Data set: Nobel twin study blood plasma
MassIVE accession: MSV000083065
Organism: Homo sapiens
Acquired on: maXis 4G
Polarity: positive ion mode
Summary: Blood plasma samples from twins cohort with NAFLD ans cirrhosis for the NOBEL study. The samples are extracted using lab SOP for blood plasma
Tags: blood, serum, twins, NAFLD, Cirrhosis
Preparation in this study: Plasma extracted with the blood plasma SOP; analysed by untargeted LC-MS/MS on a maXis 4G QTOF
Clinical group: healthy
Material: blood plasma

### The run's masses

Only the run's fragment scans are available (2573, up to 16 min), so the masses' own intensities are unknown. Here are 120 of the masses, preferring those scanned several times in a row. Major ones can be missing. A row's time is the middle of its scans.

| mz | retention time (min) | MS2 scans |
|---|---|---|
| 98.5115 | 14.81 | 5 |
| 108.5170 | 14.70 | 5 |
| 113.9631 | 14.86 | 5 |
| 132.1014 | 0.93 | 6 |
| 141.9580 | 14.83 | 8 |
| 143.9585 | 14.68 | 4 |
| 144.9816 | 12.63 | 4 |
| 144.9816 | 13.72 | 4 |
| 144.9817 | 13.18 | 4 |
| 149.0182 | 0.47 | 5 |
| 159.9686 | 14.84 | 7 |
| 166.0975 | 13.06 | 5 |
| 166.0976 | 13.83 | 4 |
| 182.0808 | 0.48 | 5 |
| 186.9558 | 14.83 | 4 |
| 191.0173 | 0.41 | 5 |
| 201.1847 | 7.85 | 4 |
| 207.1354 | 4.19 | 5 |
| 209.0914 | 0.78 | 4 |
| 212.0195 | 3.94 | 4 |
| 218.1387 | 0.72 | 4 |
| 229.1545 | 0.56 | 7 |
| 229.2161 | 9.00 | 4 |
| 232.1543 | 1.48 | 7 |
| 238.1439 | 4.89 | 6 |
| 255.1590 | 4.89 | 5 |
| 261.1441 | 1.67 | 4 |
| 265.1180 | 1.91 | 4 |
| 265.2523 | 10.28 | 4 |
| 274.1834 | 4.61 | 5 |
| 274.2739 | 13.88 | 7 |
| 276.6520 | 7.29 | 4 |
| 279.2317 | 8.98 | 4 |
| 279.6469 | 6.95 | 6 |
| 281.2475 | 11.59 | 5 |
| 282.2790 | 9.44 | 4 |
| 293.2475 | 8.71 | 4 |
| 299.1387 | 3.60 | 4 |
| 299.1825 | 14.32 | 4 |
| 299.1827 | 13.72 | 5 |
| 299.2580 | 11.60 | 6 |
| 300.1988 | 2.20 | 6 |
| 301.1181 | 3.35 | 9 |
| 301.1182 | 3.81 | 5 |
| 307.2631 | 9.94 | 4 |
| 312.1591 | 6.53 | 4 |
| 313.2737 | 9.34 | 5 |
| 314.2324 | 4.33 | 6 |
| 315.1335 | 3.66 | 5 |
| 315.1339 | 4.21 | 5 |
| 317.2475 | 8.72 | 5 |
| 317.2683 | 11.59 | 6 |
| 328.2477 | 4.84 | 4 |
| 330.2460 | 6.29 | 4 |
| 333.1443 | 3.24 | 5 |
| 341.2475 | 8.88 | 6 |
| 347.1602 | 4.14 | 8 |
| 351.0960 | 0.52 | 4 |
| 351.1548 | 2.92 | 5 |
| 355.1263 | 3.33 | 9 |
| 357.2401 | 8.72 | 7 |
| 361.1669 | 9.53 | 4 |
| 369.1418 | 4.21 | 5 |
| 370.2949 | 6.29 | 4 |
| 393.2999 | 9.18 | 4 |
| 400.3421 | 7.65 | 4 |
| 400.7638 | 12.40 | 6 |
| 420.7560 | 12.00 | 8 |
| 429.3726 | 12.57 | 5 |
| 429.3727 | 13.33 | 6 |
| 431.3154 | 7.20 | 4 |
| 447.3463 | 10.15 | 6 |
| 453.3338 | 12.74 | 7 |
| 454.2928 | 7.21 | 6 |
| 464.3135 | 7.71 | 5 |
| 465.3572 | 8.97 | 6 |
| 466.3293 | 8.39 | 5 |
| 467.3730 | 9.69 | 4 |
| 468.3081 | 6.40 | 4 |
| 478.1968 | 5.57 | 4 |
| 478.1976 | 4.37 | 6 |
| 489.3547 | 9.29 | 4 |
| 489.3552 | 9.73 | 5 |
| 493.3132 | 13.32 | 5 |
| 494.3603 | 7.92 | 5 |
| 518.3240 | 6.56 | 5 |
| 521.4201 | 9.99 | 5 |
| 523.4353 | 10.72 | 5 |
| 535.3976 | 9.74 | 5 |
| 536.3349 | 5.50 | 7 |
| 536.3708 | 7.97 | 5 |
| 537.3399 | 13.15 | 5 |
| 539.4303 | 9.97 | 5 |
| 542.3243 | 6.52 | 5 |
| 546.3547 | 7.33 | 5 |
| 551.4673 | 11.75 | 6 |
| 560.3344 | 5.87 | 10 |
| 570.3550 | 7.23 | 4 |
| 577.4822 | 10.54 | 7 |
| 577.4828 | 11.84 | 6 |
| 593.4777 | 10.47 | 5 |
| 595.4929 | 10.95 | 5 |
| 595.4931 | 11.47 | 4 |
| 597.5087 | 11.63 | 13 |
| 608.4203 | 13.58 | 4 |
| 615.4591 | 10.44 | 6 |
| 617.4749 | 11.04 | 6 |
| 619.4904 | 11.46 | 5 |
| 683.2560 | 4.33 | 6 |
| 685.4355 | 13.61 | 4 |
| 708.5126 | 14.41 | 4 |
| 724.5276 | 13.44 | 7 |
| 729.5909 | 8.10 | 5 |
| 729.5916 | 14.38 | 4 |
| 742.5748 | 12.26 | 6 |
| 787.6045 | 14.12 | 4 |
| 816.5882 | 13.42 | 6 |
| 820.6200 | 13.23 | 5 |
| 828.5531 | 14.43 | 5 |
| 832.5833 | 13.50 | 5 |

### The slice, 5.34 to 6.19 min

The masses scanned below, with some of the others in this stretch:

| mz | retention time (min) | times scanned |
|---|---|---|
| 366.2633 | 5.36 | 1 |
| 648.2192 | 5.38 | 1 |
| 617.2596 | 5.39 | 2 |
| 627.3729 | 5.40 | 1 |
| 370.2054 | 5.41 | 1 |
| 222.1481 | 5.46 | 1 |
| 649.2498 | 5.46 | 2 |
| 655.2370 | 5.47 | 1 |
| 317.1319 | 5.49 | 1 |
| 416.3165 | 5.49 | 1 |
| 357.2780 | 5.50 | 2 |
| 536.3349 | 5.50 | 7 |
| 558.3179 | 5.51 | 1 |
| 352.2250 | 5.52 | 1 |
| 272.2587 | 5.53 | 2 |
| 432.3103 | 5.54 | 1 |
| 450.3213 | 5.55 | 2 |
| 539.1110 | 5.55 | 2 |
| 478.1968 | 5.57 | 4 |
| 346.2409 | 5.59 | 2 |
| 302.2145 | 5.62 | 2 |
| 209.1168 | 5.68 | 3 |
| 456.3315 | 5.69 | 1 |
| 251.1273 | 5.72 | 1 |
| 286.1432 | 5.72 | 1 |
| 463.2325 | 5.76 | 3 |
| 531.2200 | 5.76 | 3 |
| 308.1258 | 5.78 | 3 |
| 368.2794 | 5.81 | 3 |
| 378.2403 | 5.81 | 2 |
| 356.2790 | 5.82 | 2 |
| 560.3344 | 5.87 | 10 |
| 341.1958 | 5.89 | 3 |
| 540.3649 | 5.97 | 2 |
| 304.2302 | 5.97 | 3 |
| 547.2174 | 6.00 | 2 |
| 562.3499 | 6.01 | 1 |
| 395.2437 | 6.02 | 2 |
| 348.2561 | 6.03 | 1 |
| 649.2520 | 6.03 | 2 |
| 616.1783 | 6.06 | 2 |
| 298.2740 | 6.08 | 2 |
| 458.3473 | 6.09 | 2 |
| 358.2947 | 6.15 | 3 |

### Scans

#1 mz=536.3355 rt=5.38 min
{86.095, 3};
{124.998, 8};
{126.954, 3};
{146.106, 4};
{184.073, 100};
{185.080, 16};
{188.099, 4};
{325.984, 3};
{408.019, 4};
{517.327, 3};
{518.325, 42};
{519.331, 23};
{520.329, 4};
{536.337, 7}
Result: Ion C26H51NO8P+, likely [M+H]+ of C26H50NO8P; structure open. This scan alone may not settle the call. (p = 0.85).
Peak assignments:
  124.998 C2H6O4P+
  184.073 C5H15NO4P+
  185.080 C9H13O4+
  536.337 C26H51NO8P+ (precursor)

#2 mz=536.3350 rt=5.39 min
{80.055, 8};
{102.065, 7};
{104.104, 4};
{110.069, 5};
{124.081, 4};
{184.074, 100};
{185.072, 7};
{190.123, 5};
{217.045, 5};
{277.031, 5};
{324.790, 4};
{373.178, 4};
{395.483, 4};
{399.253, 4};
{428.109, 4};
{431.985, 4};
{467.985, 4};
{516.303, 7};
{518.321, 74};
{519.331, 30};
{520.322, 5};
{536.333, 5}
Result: The ion is C26H51NO8P+. (p = 0.97). Likely class: Glycerophospholipids. This scan alone may not settle the call.
Peak assignments:
  518.321 C26H49NO7P+ (H2O lost)
  536.333 C26H51NO8P+ (precursor)

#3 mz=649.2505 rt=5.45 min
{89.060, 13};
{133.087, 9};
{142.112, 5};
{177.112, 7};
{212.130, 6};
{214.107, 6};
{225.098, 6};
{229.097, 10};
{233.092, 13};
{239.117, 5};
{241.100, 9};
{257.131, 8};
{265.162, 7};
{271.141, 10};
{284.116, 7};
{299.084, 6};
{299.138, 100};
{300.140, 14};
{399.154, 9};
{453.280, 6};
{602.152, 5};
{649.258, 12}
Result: Ion formula probably C36H38N2NaO8+. This spectrum alone may not be enough to confirm it. (p = 0.64).
Peak assignments:
  214.107 C10H16NO4+
  225.098 C12H14N2NaO+
  233.092 C15H14NaO+
  239.117 C15H15N2O+
  241.100 C19H13+
  257.131 C20H17+
  271.141 C14H20N2NaO2+

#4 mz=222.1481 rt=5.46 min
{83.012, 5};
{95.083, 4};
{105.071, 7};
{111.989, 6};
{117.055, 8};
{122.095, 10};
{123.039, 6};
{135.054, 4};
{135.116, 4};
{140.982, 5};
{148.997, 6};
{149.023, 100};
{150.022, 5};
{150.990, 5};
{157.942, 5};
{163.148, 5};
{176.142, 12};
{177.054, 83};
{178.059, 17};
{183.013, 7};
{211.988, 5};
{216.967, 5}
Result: Neutral losses: CH2O2 to 176.142. Low-mass fragments fit 122.095 C8H12N+, 83.012 C4H3O2+.

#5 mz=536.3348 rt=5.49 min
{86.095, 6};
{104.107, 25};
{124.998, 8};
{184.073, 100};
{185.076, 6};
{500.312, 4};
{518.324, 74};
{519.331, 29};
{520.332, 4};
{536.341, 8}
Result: Ion C26H51NO8P+, likely [M+H]+ of C26H50NO8P; structure open. (p = 0.81). Likely class: Glycerophospholipids.
Peak assignments:
  104.107 C5H14NO+
  124.998 C2H6O4P+
  184.073 C5H15NO4P+

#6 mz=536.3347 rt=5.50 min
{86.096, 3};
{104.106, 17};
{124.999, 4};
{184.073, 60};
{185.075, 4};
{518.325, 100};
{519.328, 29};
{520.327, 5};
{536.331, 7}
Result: Ion formula probably C26H51NO8P+.

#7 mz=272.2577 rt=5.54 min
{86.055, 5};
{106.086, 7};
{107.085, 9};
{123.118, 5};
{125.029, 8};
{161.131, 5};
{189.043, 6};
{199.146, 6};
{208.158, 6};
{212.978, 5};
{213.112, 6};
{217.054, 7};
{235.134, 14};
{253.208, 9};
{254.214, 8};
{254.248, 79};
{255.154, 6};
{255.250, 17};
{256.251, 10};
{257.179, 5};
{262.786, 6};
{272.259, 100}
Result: Tentative formulas, best first: C16H34NO2+, score 0.62. Top candidate: [M+H]+ of C16H33NO2. If C16H34NO2+: assigned ions: 254.248 C16H32NO+, 107.085 C8H11+, 106.086 C4H12NO2+.

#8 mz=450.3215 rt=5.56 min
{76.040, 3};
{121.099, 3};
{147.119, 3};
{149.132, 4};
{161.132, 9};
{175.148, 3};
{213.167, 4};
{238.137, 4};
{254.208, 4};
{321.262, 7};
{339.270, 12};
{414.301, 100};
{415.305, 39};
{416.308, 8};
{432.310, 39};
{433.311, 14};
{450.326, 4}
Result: The ion is C26H44NO5+. This scan alone may not settle the call.

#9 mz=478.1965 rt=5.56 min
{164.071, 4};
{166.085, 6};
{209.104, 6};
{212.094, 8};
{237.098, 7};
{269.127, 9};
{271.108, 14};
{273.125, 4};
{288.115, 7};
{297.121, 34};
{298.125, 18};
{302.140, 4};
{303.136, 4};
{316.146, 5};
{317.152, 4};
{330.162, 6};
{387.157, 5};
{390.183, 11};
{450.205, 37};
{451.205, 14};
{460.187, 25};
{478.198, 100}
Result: Ion formula probably C26H28N3O6+.

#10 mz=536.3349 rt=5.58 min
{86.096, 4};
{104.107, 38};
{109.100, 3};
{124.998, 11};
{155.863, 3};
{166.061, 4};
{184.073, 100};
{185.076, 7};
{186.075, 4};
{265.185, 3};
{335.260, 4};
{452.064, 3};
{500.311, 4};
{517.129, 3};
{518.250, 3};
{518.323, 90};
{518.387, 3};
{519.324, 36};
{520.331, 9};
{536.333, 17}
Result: Ion C26H51NO8P+, likely [M+H]+ of C26H50NO8P; structure open. (p = 0.73). Likely class: Glycerophospholipids. This scan alone may not settle the call.
Peak assignments:
  86.096 C5H12N+
  104.107 C5H14NO+
  124.998 C2H6O4P+
  184.073 C5H15NO4P+
  500.311 C26H47NO6P+ (2 H2O lost)
  518.323 C26H49NO7P+ (H2O lost)
  536.333 C26H51NO8P+ (precursor)

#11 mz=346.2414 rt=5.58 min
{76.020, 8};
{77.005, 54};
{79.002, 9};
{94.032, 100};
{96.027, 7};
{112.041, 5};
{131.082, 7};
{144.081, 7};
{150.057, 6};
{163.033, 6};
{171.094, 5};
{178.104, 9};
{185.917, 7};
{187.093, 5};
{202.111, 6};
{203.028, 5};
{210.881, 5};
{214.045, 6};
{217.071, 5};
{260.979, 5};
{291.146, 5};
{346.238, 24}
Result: Tentative formulas, best first: C18H36NO3S+, score 0.09.

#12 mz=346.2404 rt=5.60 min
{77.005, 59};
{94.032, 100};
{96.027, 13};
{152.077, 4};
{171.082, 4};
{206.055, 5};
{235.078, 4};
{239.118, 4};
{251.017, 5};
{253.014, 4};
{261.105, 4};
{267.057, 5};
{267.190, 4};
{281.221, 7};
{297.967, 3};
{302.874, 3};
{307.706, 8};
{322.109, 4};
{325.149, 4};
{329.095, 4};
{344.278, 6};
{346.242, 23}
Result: Tentative formulas, best first: C18H36NO3S+, score 0.09.

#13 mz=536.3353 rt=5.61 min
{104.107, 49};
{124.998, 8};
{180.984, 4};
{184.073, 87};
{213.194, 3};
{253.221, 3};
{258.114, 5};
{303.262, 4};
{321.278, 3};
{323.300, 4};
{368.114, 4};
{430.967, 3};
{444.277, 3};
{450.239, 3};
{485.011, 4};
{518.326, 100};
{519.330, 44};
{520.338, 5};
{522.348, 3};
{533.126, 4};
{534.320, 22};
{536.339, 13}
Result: Ion formula probably C26H51NO8P+. (p = 0.81). Likely class: Glycerophospholipids.
Peak assignments:
  104.107 C5H14NO+
  124.998 C2H6O4P+
  184.073 C5H15NO4P+

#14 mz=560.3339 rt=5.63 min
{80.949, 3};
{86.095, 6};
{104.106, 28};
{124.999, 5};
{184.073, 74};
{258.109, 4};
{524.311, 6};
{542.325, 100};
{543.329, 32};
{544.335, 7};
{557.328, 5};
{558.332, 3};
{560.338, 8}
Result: The ion is C28H51NO8P+.

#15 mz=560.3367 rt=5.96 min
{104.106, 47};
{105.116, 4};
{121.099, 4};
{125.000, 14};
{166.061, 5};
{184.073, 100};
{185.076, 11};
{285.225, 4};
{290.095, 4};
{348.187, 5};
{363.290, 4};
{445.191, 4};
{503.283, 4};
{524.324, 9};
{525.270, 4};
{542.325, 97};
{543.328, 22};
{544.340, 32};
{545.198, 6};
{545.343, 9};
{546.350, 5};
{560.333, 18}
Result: Probably LPC 20:4;O, C28H50NO8P, as [M+H]+.

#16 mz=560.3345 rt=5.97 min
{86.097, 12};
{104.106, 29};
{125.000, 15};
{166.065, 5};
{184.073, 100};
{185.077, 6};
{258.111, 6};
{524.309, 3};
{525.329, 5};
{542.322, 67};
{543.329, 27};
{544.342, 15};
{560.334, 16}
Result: Probably LPC 20:4;O, C28H50NO8P, as [M+H]+. (p = 0.79).
Peak assignments:
  86.097 C5H12N+
  104.106 C5H14NO+
  125.000 C2H6O4P+
  184.073 C5H15NO4P+
  258.111 C15H16NO3+
  542.322 C28H49NO7P+ (H2O lost)
  543.329 C28H50NO7P+•
  560.334 C28H51NO8P+ (precursor)

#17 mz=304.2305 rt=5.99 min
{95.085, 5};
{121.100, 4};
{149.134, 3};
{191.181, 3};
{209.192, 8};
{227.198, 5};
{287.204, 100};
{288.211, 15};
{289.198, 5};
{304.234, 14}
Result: Ion formula probably C16H34NO2S+. This scan alone may not settle the call.

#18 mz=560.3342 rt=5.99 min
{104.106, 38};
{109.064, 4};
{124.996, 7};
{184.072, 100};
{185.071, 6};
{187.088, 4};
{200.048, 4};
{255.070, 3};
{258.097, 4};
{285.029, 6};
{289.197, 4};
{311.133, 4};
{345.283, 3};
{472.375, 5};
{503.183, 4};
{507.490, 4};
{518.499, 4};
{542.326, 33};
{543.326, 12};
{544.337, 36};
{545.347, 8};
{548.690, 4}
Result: Ion C28H51NO8P+, likely [M+H]+ of C28H50NO8P; structure open. (p = 0.92). Likely class: Glycerophospholipids.
Peak assignments:
  104.106 C5H14NO+
  184.072 C5H15NO4P+

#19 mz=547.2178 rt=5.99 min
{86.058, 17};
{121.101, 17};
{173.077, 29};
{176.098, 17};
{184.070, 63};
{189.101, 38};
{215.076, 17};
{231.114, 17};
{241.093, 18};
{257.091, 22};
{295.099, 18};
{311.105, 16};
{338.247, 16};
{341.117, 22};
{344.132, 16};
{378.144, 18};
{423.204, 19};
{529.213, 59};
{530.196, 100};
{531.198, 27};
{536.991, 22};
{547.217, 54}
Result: Low-mass fragments fit 121.101 C9H13+.

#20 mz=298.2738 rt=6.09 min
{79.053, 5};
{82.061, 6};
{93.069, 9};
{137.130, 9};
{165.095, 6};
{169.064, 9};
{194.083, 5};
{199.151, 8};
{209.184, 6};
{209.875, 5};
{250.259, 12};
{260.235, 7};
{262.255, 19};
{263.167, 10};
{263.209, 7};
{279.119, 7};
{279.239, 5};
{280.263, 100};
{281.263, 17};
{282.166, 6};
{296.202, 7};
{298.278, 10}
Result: Ion C18H36NO2+, likely [M+H]+ of C18H35NO2; structure open. (p = 0.77).
Peak assignments:
  93.069 C7H9+
  280.263 C18H34NO+ (H2O lost)
Candidates for C18H35NO2 [M+H]+, with the chance of each:
  Cassine, CC(=O)CCCCCCCCCCC1CCC(O)C(C)N1: 14%
  something else: 86%

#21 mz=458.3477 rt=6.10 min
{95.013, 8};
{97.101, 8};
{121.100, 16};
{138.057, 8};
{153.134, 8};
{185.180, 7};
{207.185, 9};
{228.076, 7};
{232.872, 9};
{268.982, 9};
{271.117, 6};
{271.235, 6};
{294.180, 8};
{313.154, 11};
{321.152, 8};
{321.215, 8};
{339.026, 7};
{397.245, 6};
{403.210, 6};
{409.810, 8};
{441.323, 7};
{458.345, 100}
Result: Ion formula probably C25H48NO6+. This scan alone may not settle the call.

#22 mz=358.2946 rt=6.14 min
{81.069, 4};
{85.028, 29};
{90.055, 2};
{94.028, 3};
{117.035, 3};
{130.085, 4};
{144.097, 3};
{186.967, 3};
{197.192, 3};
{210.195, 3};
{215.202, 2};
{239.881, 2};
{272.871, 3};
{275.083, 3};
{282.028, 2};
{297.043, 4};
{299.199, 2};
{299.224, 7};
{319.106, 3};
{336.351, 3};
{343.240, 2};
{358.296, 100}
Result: Low-mass fragments fit 85.028 C4H5O2+, 81.069 C6H9+.

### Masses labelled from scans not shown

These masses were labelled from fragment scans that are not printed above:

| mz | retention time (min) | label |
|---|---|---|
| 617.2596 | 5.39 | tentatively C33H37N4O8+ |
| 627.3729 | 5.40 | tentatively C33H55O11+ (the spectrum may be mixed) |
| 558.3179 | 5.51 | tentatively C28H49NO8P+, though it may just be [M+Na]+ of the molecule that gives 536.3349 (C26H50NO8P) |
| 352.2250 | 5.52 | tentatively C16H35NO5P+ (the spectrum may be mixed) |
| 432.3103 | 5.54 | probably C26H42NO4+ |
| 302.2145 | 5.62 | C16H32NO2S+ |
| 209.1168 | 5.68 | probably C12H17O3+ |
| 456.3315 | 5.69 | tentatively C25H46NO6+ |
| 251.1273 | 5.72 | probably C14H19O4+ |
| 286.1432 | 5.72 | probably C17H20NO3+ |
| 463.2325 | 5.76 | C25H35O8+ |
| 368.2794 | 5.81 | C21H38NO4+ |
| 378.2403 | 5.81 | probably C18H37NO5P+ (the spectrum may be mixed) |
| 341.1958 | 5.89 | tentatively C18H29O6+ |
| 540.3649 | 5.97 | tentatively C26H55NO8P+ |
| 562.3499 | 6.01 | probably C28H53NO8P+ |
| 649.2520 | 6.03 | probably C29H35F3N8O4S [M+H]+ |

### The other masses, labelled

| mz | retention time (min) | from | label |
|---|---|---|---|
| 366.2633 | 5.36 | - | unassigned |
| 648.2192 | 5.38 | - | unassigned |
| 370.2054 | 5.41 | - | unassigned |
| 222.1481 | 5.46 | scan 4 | unassigned |
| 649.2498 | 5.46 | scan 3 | tentatively C36H38N2NaO8+ |
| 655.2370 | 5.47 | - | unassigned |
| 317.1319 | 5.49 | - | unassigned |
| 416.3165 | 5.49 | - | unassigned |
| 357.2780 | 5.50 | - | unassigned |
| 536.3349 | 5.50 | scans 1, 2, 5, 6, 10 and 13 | probably C26H50NO8P [M+H]+ |
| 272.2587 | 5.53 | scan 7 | unassigned |
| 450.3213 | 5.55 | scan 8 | probably C26H44NO5+ |
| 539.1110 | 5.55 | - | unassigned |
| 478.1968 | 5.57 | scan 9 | tentatively C26H28N3O6+ |
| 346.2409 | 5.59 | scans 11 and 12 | unassigned |
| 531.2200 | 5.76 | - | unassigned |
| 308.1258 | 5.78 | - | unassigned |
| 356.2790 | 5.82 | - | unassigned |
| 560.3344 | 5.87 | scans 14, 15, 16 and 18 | likely LPC 20:4;O, C28H50NO8P [M+H]+ |
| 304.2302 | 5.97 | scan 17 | tentatively C16H34NO2S+ |
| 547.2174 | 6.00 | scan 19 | unassigned |
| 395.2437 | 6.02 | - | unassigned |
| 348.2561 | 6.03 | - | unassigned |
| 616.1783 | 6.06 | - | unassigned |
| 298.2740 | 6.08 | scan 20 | probably C18H35NO2 [M+H]+ |
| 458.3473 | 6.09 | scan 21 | tentatively C25H48NO6+ |
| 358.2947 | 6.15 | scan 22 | unassigned |